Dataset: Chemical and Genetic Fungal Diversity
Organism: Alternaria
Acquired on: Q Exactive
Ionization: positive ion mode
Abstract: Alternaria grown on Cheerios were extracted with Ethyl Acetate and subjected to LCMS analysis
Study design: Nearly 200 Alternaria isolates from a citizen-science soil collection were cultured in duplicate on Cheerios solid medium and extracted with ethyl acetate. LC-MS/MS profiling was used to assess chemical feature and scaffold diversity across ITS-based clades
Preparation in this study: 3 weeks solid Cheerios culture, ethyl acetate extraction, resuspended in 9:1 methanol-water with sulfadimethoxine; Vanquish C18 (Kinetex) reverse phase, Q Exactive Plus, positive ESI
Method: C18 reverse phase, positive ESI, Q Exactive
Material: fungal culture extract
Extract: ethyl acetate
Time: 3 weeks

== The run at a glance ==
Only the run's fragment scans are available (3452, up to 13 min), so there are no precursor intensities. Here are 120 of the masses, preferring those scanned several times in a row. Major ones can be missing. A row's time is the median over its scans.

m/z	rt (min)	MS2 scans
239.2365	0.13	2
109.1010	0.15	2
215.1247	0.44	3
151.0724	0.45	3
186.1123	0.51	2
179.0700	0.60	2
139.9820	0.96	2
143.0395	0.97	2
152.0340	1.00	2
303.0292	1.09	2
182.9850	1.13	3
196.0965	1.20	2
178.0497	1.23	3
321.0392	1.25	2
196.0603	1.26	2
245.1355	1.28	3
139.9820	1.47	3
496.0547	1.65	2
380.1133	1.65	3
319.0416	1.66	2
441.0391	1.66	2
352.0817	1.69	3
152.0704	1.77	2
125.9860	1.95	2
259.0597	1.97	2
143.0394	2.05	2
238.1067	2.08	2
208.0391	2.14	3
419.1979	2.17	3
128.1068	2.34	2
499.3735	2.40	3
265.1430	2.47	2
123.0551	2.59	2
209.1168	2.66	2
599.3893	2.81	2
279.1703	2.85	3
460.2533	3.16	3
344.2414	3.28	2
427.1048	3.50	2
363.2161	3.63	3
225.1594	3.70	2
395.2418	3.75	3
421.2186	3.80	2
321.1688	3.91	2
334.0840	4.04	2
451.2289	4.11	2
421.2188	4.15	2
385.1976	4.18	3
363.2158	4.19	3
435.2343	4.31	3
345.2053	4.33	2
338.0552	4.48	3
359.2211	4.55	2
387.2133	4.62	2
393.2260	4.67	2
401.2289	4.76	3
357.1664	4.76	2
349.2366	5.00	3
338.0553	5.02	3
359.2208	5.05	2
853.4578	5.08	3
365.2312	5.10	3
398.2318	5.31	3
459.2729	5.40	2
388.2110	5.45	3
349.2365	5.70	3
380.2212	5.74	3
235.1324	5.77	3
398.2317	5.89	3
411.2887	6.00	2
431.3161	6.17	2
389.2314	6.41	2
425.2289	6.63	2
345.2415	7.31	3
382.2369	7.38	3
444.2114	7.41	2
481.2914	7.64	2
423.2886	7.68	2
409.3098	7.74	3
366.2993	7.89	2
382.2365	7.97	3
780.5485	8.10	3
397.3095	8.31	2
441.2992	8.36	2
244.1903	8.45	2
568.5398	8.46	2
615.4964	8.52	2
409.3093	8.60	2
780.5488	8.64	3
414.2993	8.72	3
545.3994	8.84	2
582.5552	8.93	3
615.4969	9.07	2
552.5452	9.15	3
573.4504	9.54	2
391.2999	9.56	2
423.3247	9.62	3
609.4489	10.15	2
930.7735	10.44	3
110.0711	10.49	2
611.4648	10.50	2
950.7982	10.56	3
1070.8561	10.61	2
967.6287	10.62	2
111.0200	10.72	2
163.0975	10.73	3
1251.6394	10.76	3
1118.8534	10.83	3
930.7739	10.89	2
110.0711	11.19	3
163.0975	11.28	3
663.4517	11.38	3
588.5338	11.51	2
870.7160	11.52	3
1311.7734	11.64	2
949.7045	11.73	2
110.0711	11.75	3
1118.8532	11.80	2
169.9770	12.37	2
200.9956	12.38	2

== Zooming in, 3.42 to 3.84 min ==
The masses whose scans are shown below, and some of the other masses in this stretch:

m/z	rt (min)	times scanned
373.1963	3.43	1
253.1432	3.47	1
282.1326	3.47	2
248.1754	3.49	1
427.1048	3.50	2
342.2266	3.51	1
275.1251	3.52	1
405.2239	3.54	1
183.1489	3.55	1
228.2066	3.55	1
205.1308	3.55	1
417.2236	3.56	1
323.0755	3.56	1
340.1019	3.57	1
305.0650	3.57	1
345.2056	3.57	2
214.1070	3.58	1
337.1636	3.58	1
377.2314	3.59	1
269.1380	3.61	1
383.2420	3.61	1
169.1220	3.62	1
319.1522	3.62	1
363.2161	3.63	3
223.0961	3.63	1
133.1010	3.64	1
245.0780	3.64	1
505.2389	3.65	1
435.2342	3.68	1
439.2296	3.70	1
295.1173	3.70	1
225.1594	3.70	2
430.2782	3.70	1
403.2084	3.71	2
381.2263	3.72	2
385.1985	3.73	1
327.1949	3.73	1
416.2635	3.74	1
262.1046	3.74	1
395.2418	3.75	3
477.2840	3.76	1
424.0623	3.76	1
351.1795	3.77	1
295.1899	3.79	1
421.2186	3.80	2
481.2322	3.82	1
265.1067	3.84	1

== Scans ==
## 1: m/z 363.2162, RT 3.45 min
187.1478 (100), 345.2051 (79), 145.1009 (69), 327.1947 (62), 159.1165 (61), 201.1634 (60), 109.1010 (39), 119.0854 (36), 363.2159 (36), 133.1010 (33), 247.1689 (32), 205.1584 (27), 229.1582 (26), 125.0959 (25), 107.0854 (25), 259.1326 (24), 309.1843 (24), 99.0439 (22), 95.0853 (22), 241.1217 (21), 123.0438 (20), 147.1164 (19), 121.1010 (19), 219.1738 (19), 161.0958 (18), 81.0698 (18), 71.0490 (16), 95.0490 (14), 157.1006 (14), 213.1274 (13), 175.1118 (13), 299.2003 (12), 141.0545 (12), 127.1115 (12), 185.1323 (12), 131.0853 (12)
Composition C21H31O5+; not identified further. Estimated probability 1.00.
Peak formulas, by exact mass:
- 71.0490 C4H7O+
- 81.0698 C6H9+
- 95.0490 C6H7O+
- 95.0853 C7H11+
- 99.0439 C5H7O2+
- 107.0854 C8H11+
- 109.1010 C8H13+
- 119.0854 C9H11+
- 123.0438 C7H7O2+
- 125.0959 C8H13O+
- 127.1115 C8H15O+
- 131.0853 C10H11+
- 133.1010 C10H13+
- 141.0545 C7H9O3+
- 145.1009 C11H13+
- 147.1164 C11H15+
- 157.1006 C12H13+
- 159.1165 C12H15+
- 161.0958 C11H13O+
- 175.1118 C12H15O+
- 185.1323 C14H17+
- 187.1478 C14H19+
- 201.1634 C15H21+
- 205.1584 C14H21O+
- 213.1274 C15H17O+
- 219.1738 C15H23O+
- 229.1582 C16H21O+
- 247.1689 C16H23O2+
- 259.1326 C16H19O3+
- 299.2003 C20H27O2+ loss of CH2O2 + H2O
- 309.1843 C21H25O2+ loss of 3 H2O
- 327.1947 C21H27O3+ loss of 2 H2O
- 345.2051 C21H29O4+ loss of H2O
- 363.2159 C21H31O5+ precursor

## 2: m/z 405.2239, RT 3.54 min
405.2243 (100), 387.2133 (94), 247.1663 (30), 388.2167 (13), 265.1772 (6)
Ion C21H34NaO6+, likely [M+Na]+ of C21H34O6; structure open. Estimated probability 0.95. Class: Prenol lipids.
Peak formulas, by exact mass:
- 247.1663 C14H24NaO2+
- 265.1772 C14H26NaO3+
- 387.2133 C21H32NaO5+ loss of H2O
- 405.2243 C21H34NaO6+ precursor

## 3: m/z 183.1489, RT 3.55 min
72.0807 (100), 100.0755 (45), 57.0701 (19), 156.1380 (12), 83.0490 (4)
Composition C10H19N2O+; not identified further. Estimated probability 1.00.
Peak formulas, by exact mass:
- 57.0701 C4H9+
- 72.0807 C4H10N+
- 83.0490 C5H7O+
- 100.0755 C5H10NO+ loss of C5H9N
- 156.1380 C9H18NO+ loss of HCN

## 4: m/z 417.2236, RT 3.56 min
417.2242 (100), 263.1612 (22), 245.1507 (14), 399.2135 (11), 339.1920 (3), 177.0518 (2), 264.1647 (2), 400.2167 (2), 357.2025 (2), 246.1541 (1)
Ion C22H34NaO6+, likely [M+Na]+ of C22H34O6; structure open. Estimated probability 0.92.
Peak formulas, by exact mass:
- 177.0518 C8H10NaO3+
- 245.1507 C14H22NaO2+
- 263.1612 C14H24NaO3+
- 339.1920 C20H28NaO3+ loss of C2H6O3
- 357.2025 C20H30NaO4+ loss of C2H4O2
- 399.2135 C22H32NaO5+ loss of H2O
- 417.2242 C22H34NaO6+ precursor

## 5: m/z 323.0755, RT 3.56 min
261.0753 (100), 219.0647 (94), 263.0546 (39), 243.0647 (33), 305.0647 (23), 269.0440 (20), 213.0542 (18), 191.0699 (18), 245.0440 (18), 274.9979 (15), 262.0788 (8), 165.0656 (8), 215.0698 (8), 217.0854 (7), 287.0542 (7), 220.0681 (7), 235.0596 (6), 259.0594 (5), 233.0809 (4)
Ion C15H15O8+, likely [M+H]+ of C15H14O8; structure open. Estimated probability 0.99.
Chance of each structure for C15H14O8 [M+H]+:
- COc1cc(O)c(C(=O)O)c(C2=CC(=O)OC2(C)CC(=O)O)c1 32%
- COc1cc(O)c2c(c1)C1(CC(=O)O)OC(=O)CC1(C)OC2=O 8%
- COc1cc(O)c2c(c1)C(=CC(=O)O)C(C)(CC(=O)O)OC2=O 6%
- something else 54%
Peak formulas, by exact mass:
- 191.0699 C11H11O3+
- 213.0542 C13H9O3+
- 215.0698 C13H11O3+
- 217.0854 C13H13O3+
- 219.0647 C12H11O4+
- 233.0809 C13H13O4+ loss of C2H2O4
- 235.0596 C12H11O5+ loss of C3H4O3
- 243.0647 C14H11O4+ loss of CH4O4
- 245.0440 C13H9O5+ loss of C2H6O3
- 259.0594 C14H11O5+ loss of CH2O2 + H2O
- 261.0753 C14H13O5+ loss of CH2O3
- 263.0546 C13H11O6+ loss of C2H4O2
- 269.0440 C15H9O5+ loss of 3 H2O
- 287.0542 C15H11O6+ loss of 2 H2O
- 305.0647 C15H13O7+ loss of H2O

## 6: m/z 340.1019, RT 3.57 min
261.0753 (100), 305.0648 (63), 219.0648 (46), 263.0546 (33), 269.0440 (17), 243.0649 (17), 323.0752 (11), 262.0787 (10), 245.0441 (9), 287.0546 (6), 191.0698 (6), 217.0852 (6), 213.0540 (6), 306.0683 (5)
Appears at about the same time as scan 5, and together they fit one molecule, C15H14O8, as [M+H]+ there and [M+NH4]+ here. That would make the ion C15H18NO8+.
Peak formulas, by exact mass:
- 191.0698 C11H11O3+
- 213.0540 C13H9O3+
- 217.0852 C13H13O3+
- 219.0648 C12H11O4+
- 243.0649 C14H11O4+
- 245.0441 C13H9O5+
- 261.0753 C14H13O5+ loss of CH5NO3
- 263.0546 C13H11O6+ loss of C2H7NO2
- 269.0440 C15H9O5+
- 287.0546 C15H11O6+ loss of 2 H2O + NH3
- 305.0648 C15H13O7+ loss of H2O + NH3
- 323.0752 C15H15O8+ loss of NH3

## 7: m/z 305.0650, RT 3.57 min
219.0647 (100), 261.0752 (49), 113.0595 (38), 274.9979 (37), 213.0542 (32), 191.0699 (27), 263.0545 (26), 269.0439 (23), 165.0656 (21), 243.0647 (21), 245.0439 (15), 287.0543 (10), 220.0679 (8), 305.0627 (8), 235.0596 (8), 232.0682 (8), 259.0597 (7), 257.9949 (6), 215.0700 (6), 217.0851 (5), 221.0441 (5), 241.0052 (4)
Appears at about the same time as scan 5, and together they fit one molecule, C15H14O8, as [M+H]+ there and [M+H-H2O]+ here. So this ion is probably C15H13O7+.
Peak formulas, by exact mass:
- 191.0699 C11H11O3+
- 213.0542 C13H9O3+ loss of C2H4O4
- 215.0700 C13H11O3+ loss of C2H2O4
- 217.0851 C13H13O3+ loss of C2O4
- 219.0647 C12H11O4+ loss of C3H2O3
- 221.0441 C11H9O5+ loss of C4H4O2
- 235.0596 C12H11O5+ loss of C3H2O2
- 243.0647 C14H11O4+ loss of CH2O3
- 245.0439 C13H9O5+ loss of C2H4O2
- 259.0597 C14H11O5+ loss of CH2O2
- 261.0752 C14H13O5+ loss of CO2
- 263.0545 C13H11O6+ loss of C2H2O
- 269.0439 C15H9O5+ loss of 2 H2O
- 287.0543 C15H11O6+ loss of H2O
- 305.0627 C15H13O7+ precursor

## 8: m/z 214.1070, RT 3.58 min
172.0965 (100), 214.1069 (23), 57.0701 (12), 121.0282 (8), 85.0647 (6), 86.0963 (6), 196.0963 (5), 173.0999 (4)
Composition C10H16NO4+; not identified further. Estimated probability 1.00.
Peak formulas, by exact mass:
- 57.0701 C4H9+
- 85.0647 C5H9O+
- 86.0963 C5H12N+
- 121.0282 C7H5O2+
- 172.0965 C8H14NO3+ loss of C2H2O
- 196.0963 C10H14NO3+ loss of H2O
- 214.1069 C10H16NO4+ precursor

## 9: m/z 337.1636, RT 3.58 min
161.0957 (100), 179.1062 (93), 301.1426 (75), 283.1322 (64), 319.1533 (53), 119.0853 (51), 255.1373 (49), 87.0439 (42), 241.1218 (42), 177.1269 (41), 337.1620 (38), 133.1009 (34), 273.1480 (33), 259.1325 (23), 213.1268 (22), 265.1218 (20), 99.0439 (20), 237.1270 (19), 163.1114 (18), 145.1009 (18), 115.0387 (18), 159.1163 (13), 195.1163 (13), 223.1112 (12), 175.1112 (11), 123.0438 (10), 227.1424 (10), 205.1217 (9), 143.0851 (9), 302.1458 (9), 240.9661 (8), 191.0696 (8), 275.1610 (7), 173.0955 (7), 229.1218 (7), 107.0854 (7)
Ion C18H25O6+, likely [M+H]+ of C18H24O6; structure open. Estimated probability 0.80.
Peak formulas, by exact mass:
- 87.0439 C4H7O2+
- 99.0439 C5H7O2+
- 107.0854 C8H11+
- 115.0387 C5H7O3+
- 119.0853 C9H11+
- 123.0438 C7H7O2+
- 133.1009 C10H13+
- 143.0851 C11H11+
- 145.1009 C11H13+
- 159.1163 C12H15+
- 161.0957 C11H13O+
- 163.1114 C11H15O+
- 173.0955 C12H13O+
- 175.1112 C12H15O+
- 177.1269 C12H17O+
- 179.1062 C11H15O2+
- 191.0696 C11H11O3+
- 195.1163 C15H15+
- 205.1217 C13H17O2+
- 213.1268 C15H17O+
- 223.1112 C16H15O+
- 227.1424 C16H19O+
- 229.1218 C15H17O2+
- 237.1270 C17H17O+
- 241.1218 C16H17O2+
- 255.1373 C17H19O2+
- 259.1325 C16H19O3+ loss of C2H6O3
- 265.1218 C18H17O2+
- 273.1480 C17H21O3+ loss of CH2O2 + H2O
- 283.1322 C18H19O3+ loss of 3 H2O
- 301.1426 C18H21O4+ loss of 2 H2O
- 319.1533 C18H23O5+ loss of H2O
- 337.1620 C18H25O6+ precursor

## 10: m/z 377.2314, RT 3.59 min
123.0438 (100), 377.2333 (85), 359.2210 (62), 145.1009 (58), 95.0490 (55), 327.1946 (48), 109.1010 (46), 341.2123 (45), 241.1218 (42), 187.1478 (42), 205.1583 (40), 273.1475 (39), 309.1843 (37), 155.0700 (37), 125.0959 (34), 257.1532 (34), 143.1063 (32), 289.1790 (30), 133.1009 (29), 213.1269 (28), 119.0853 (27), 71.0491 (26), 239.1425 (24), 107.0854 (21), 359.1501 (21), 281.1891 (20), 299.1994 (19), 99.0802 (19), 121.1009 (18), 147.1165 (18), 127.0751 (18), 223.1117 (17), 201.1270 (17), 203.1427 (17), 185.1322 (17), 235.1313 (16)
Composition C22H33O5+; not identified further. Estimated probability 1.00.
Peak formulas, by exact mass:
- 71.0491 C4H7O+
- 95.0490 C6H7O+
- 99.0802 C6H11O+
- 107.0854 C8H11+
- 109.1010 C8H13+
- 119.0853 C9H11+
- 123.0438 C7H7O2+
- 125.0959 C8H13O+
- 127.0751 C7H11O2+
- 133.1009 C10H13+
- 143.1063 C8H15O2+
- 145.1009 C11H13+
- 147.1165 C11H15+
- 155.0700 C8H11O3+
- 185.1322 C14H17+
- 187.1478 C14H19+
- 201.1270 C14H17O+
- 203.1427 C14H19O+
- 205.1583 C14H21O+
- 213.1269 C15H17O+
- 257.1532 C17H21O2+
- 273.1475 C17H21O3+
- 281.1891 C20H25O+
- 289.1790 C18H25O3+ loss of C4H8O2
- 299.1994 C20H27O2+ loss of C2H6O3
- 309.1843 C21H25O2+
- 327.1946 C21H27O3+
- 359.2210 C22H31O4+ loss of H2O
- 377.2333 C22H33O5+ precursor

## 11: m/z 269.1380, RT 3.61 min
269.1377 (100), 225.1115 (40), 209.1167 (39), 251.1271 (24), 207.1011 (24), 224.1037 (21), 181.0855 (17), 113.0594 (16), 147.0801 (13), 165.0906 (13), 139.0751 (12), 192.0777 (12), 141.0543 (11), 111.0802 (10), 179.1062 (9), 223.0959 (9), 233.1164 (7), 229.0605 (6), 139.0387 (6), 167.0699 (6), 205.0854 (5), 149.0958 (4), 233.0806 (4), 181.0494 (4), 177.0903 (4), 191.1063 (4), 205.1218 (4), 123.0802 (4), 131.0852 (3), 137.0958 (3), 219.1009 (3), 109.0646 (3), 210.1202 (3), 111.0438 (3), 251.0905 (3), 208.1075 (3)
Composition C14H21O5+; not identified further. Estimated probability 1.00.
Peak formulas, by exact mass:
- 109.0646 C7H9O+
- 111.0438 C6H7O2+
- 111.0802 C7H11O+
- 113.0594 C6H9O2+
- 123.0802 C8H11O+
- 131.0852 C10H11+
- 137.0958 C9H13O+
- 139.0387 C7H7O3+
- 139.0751 C8H11O2+
- 141.0543 C7H9O3+
- 147.0801 C10H11O+
- 149.0958 C10H13O+
- 165.0906 C10H13O2+
- 167.0699 C9H11O3+
- 177.0903 C11H13O2+ loss of C3H8O3
- 179.1062 C11H15O2+ loss of C3H6O3
- 181.0494 C9H9O4+ loss of C5H12O
- 181.0855 C10H13O3+ loss of C4H8O2
- 191.1063 C12H15O2+ loss of C2H6O3
- 192.0777 C11H12O3+•
- 205.0854 C12H13O3+
- 205.1218 C13H17O2+ loss of CH2O2 + H2O
- 207.1011 C12H15O3+ loss of C2H6O2
- 209.1167 C12H17O3+ loss of C2H4O2
- 219.1009 C13H15O3+
- 223.0959 C12H15O4+ loss of C2H6O
- 224.1037 C12H16O4+•
- 225.1115 C12H17O4+ loss of C2H4O
- 233.1164 C14H17O3+ loss of 2 H2O
- 251.1271 C14H19O4+ loss of H2O
- 269.1377 C14H21O5+ precursor

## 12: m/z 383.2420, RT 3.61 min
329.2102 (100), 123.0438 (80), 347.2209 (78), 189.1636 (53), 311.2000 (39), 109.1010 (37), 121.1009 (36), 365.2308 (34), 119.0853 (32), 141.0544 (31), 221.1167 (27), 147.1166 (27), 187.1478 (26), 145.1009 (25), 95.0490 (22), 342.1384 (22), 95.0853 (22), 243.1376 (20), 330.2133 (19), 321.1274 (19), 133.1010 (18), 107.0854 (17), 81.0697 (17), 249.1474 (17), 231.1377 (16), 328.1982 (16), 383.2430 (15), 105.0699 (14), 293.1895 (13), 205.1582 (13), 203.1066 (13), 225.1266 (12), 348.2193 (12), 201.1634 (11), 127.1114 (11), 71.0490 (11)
Appears at about the same time as scan 2, and the two masses fit one molecule, C21H34O6, as [M+Na]+ there and [M+H]+ here. That would make the ion C21H35O6+.
Peak formulas, by exact mass:
- 71.0490 C4H7O+
- 81.0697 C6H9+
- 95.0490 C6H7O+
- 95.0853 C7H11+
- 105.0699 C8H9+
- 107.0854 C8H11+
- 109.1010 C8H13+
- 119.0853 C9H11+
- 123.0438 C7H7O2+
- 127.1114 C8H15O+
- 133.1010 C10H13+
- 141.0544 C7H9O3+
- 145.1009 C11H13+
- 147.1166 C11H15+
- 187.1478 C14H19+
- 189.1636 C14H21+
- 201.1634 C15H21+
- 203.1066 C13H15O2+
- 205.1582 C14H21O+
- 221.1167 C13H17O3+
- 249.1474 C15H21O3+
- 293.1895 C21H25O+
- 311.2000 C21H27O2+
- 329.2102 C21H29O3+ loss of 3 H2O
- 347.2209 C21H31O4+ loss of 2 H2O
- 365.2308 C21H33O5+ loss of H2O
- 383.2430 C21H35O6+ precursor

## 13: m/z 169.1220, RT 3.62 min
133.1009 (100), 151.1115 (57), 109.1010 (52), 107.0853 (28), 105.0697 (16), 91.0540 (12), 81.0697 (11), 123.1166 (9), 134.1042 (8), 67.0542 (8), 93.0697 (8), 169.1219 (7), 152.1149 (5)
Composition C10H17O2+; not identified further. Estimated probability 1.00.
Peak formulas, by exact mass:
- 67.0542 C5H7+
- 81.0697 C6H9+ loss of C4H8O2
- 91.0540 C7H7+
- 93.0697 C7H9+ loss of C3H8O2
- 105.0697 C8H9+
- 107.0853 C8H11+ loss of C2H6O2
- 109.1010 C8H13+ loss of C2H4O2
- 123.1166 C9H15+ loss of CH2O2
- 133.1009 C10H13+ loss of 2 H2O
- 151.1115 C10H15O+ loss of H2O
- 169.1219 C10H17O2+ precursor

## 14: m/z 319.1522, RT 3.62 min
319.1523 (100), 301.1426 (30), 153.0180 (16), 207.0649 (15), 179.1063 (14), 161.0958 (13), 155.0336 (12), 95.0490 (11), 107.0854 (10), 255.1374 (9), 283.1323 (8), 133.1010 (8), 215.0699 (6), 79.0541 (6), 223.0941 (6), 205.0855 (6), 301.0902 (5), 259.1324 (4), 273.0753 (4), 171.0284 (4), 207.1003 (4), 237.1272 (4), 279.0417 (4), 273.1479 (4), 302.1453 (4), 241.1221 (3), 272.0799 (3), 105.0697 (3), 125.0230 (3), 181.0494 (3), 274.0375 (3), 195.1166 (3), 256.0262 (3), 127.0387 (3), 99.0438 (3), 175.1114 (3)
Appears at about the same time as scan 9, and the two masses fit one molecule, C18H24O6, as [M+H]+ there and [M+H-H2O]+ here. So this ion is probably C18H23O5+.
Peak formulas, by exact mass:
- 79.0541 C6H7+
- 95.0490 C6H7O+
- 99.0438 C5H7O2+
- 105.0697 C8H9+
- 107.0854 C8H11+
- 125.0230 C6H5O3+
- 127.0387 C6H7O3+
- 133.1010 C10H13+
- 153.0180 C7H5O4+
- 155.0336 C7H7O4+
- 161.0958 C11H13O+
- 171.0284 C7H7O5+
- 175.1114 C12H15O+
- 179.1063 C11H15O2+
- 181.0494 C9H9O4+
- 195.1166 C15H15+
- 205.0855 C12H13O3+
- 207.0649 C11H11O4+
- 207.1003 C12H15O3+
- 215.0699 C13H11O3+
- 237.1272 C17H17O+
- 241.1221 C16H17O2+ loss of C2H6O3
- 255.1374 C17H19O2+ loss of CH2O2 + H2O
- 259.1324 C16H19O3+ loss of C2H4O2
- 273.1479 C17H21O3+ loss of CH2O2
- 283.1323 C18H19O3+ loss of 2 H2O
- 301.1426 C18H21O4+ loss of H2O
- 319.1523 C18H23O5+ precursor

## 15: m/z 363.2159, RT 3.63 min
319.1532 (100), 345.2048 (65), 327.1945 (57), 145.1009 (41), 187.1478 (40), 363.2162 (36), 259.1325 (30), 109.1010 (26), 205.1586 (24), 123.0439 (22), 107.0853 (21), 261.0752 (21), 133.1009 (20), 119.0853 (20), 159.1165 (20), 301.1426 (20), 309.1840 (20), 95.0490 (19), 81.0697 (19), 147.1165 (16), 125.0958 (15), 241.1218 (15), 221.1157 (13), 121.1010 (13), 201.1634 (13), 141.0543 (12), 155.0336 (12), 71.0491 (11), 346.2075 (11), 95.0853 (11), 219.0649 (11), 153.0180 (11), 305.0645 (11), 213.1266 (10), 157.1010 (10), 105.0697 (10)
Composition C21H31O5+; not identified further. Estimated probability 1.00.
Peak formulas, by exact mass:
- 71.0491 C4H7O+
- 81.0697 C6H9+
- 95.0490 C6H7O+
- 95.0853 C7H11+
- 105.0697 C8H9+
- 107.0853 C8H11+
- 109.1010 C8H13+
- 119.0853 C9H11+
- 123.0439 C7H7O2+
- 125.0958 C8H13O+
- 133.1009 C10H13+
- 141.0543 C7H9O3+
- 145.1009 C11H13+
- 147.1165 C11H15+
- 153.0180 C7H5O4+
- 155.0336 C7H7O4+
- 157.1010 C12H13+
- 159.1165 C12H15+
- 187.1478 C14H19+
- 201.1634 C15H21+
- 205.1586 C14H21O+
- 213.1266 C15H17O+
- 219.0649 C12H11O4+
- 259.1325 C16H19O3+
- 301.1426 C18H21O4+
- 309.1840 C21H25O2+ loss of 3 H2O
- 319.1532 C18H23O5+ loss of C3H8
- 327.1945 C21H27O3+ loss of 2 H2O
- 345.2048 C21H29O4+ loss of H2O
- 363.2162 C21H31O5+ precursor

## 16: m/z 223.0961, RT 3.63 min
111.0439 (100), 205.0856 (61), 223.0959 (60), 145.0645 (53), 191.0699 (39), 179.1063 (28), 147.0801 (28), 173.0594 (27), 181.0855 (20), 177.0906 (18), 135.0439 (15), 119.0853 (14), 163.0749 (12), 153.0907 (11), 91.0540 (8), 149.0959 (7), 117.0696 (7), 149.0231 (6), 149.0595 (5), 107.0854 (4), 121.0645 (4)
Composition C12H15O4+; not identified further. Estimated probability 1.00.
Peak formulas, by exact mass:
- 91.0540 C7H7+
- 107.0854 C8H11+
- 111.0439 C6H7O2+
- 117.0696 C9H9+
- 119.0853 C9H11+
- 121.0645 C8H9O+
- 135.0439 C8H7O2+ loss of C4H8O2
- 145.0645 C10H9O+ loss of C2H6O3
- 147.0801 C10H11O+ loss of C2H4O3
- 149.0231 C8H5O3+ loss of C4H10O
- 149.0595 C9H9O2+ loss of C3H6O2
- 149.0959 C10H13O+ loss of C2H2O3
- 153.0907 C9H13O2+ loss of C3H2O2
- 163.0749 C10H11O2+ loss of C2H4O2
- 173.0594 C11H9O2+
- 177.0906 C11H13O2+ loss of CH2O2
- 179.1063 C11H15O2+ loss of CO2
- 181.0855 C10H13O3+ loss of C2H2O
- 191.0699 C11H11O3+ loss of CH4O
- 205.0856 C12H13O3+ loss of H2O
- 223.0959 C12H15O4+ precursor

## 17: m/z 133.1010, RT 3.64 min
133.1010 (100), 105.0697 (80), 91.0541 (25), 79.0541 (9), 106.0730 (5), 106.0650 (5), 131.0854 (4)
Composition C10H13+; not identified further. Estimated probability 1.00.
Peak formulas, by exact mass:
- 79.0541 C6H7+ loss of C4H6
- 91.0541 C7H7+ loss of C3H6
- 105.0697 C8H9+ loss of C2H4
- 133.1010 C10H13+ precursor

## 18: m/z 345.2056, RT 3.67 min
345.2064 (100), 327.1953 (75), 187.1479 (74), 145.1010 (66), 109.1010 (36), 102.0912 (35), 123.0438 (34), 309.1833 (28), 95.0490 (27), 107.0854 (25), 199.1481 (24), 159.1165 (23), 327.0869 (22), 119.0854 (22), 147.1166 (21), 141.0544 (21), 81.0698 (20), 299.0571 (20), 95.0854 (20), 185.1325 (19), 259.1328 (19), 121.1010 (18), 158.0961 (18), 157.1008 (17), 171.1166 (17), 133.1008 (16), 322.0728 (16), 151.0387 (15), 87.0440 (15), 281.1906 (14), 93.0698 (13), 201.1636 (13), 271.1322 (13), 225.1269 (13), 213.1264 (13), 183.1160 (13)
Composition C21H29O4+; not identified further. Estimated probability 1.00.
Peak formulas, by exact mass:
- 81.0698 C6H9+
- 87.0440 C4H7O2+
- 93.0698 C7H9+
- 95.0490 C6H7O+
- 95.0854 C7H11+
- 107.0854 C8H11+
- 109.1010 C8H13+
- 119.0854 C9H11+
- 123.0438 C7H7O2+
- 133.1008 C10H13+
- 141.0544 C7H9O3+
- 145.1010 C11H13+
- 147.1166 C11H15+
- 151.0387 C8H7O3+
- 157.1008 C12H13+
- 159.1165 C12H15+
- 171.1166 C13H15+
- 183.1160 C14H15+
- 185.1325 C14H17+
- 187.1479 C14H19+
- 199.1481 C15H19+
- 201.1636 C15H21+
- 213.1264 C15H17O+
- 225.1269 C16H17O+
- 259.1328 C16H19O3+ loss of C5H10O
- 271.1322 C17H19O3+ loss of C4H10O
- 327.1953 C21H27O3+ loss of H2O
- 345.2064 C21H29O4+ precursor

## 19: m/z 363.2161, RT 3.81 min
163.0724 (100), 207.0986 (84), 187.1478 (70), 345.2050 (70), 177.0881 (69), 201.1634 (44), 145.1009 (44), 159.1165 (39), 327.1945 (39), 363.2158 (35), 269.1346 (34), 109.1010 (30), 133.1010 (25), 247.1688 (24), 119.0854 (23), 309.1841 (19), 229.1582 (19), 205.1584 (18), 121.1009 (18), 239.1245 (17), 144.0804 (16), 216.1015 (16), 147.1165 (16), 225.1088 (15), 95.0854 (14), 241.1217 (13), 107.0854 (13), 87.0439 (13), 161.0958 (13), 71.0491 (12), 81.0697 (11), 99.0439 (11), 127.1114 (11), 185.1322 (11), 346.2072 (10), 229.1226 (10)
Ion C21H31O5+, likely [M+H]+ of C21H30O5; structure open. Estimated probability 0.75.
Peak formulas, by exact mass:
- 71.0491 C4H7O+
- 81.0697 C6H9+
- 87.0439 C4H7O2+
- 95.0854 C7H11+
- 99.0439 C5H7O2+
- 107.0854 C8H11+
- 109.1010 C8H13+
- 119.0854 C9H11+
- 127.1114 C8H15O+
- 133.1010 C10H13+
- 145.1009 C11H13+
- 147.1165 C11H15+
- 159.1165 C12H15+
- 161.0958 C11H13O+
- 185.1322 C14H17+
- 187.1478 C14H19+
- 201.1634 C15H21+
- 205.1584 C14H21O+
- 229.1226 C15H17O2+
- 229.1582 C16H21O+
- 247.1688 C16H23O2+
- 309.1841 C21H25O2+ loss of 3 H2O
- 327.1945 C21H27O3+ loss of 2 H2O
- 345.2050 C21H29O4+ loss of H2O
- 363.2158 C21H31O5+ precursor

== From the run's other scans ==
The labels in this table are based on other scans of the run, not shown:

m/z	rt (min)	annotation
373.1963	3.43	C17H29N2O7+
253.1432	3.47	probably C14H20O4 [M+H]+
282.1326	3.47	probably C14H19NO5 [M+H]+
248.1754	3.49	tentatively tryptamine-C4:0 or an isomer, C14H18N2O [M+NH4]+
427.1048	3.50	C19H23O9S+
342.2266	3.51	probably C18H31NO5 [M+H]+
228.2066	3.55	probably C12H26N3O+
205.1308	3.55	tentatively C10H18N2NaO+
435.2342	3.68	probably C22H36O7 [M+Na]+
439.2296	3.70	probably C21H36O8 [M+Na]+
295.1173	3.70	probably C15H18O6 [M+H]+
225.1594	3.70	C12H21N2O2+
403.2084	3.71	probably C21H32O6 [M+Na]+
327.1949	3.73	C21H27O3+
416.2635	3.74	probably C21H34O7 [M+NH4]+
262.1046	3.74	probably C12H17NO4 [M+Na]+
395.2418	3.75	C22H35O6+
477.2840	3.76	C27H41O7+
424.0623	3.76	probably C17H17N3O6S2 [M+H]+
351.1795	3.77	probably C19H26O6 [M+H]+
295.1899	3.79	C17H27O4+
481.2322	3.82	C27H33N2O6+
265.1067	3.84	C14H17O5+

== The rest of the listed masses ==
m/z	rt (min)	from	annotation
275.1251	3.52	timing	probably [M+Na]+ of the molecule that gives 253.1432 (C14H20O4)
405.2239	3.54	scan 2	probably C21H34O6 [M+Na]+
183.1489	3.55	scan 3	C10H19N2O+
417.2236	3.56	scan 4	probably C22H34O6 [M+Na]+
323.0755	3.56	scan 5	probably C15H14O8 [M+H]+
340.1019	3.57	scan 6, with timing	probably [M+NH4]+ of the molecule that gives 323.0755 (C15H14O8)
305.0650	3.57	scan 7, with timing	probably [M+H-H2O]+ of the molecule that gives 323.0755 (C15H14O8)
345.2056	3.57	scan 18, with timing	probably [M+H-H2O]+ of the molecule that gives 363.2161 (C21H30O5)
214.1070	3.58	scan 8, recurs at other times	C10H16NO4+ (perhaps background, or a peak's tail)
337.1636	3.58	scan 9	probably C18H24O6 [M+H]+
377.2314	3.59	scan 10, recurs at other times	C22H33O5+ (perhaps background, or a peak's tail)
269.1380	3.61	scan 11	C14H21O5+
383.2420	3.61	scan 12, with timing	probably [M+H]+ of the molecule that gives 405.2239 (C21H34O6)
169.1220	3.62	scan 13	C10H17O2+
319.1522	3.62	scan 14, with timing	probably [M+H-H2O]+ of the molecule that gives 337.1636 (C18H24O6)
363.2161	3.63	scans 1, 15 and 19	probably C21H30O5 [M+H]+
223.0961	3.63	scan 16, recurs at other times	C12H15O4+ (perhaps background, or a peak's tail)
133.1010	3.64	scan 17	C10H13+
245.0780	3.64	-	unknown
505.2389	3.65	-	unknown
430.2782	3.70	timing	probably [M+NH4]+ of the molecule that gives 435.2342 (C22H36O7)
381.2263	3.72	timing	probably [M+H]+ of the molecule that gives 403.2084 (C21H32O6)
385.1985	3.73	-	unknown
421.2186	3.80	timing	probably [M+Na]+ of the molecule that gives 416.2635 (C21H34O7)

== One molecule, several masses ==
- At 3.47 min, 2 masses probably come from one molecule, C14H20O4: 253.1432 [M+H]+ and 275.1251 [M+Na]+.
- At 3.54 min, 2 masses probably come from one molecule, C21H34O6: 405.2239 [M+Na]+ and 383.2420 [M+H]+.
- At 3.56 min, 3 masses probably come from one molecule, C15H14O8: 323.0755 [M+H]+, 340.1019 [M+NH4]+ and 305.0650 [M+H-H2O]+.
- At 3.58 min, 2 masses probably come from one molecule, C18H24O6: 337.1636 [M+H]+ and 319.1522 [M+H-H2O]+.
- At 3.63 min, 2 masses probably come from one molecule, C21H30O5: 363.2161 [M+H]+ and 345.2056 [M+H-H2O]+.
- At 3.68 min, 2 masses probably come from one molecule, C22H36O7: 435.2342 [M+Na]+ and 430.2782 [M+NH4]+.
- At 3.71 min, 2 masses probably come from one molecule, C21H32O6: 403.2084 [M+Na]+ and 381.2263 [M+H]+.
- At 3.74 min, 2 masses probably come from one molecule, C21H34O7: 416.2635 [M+NH4]+ and 421.2186 [M+Na]+.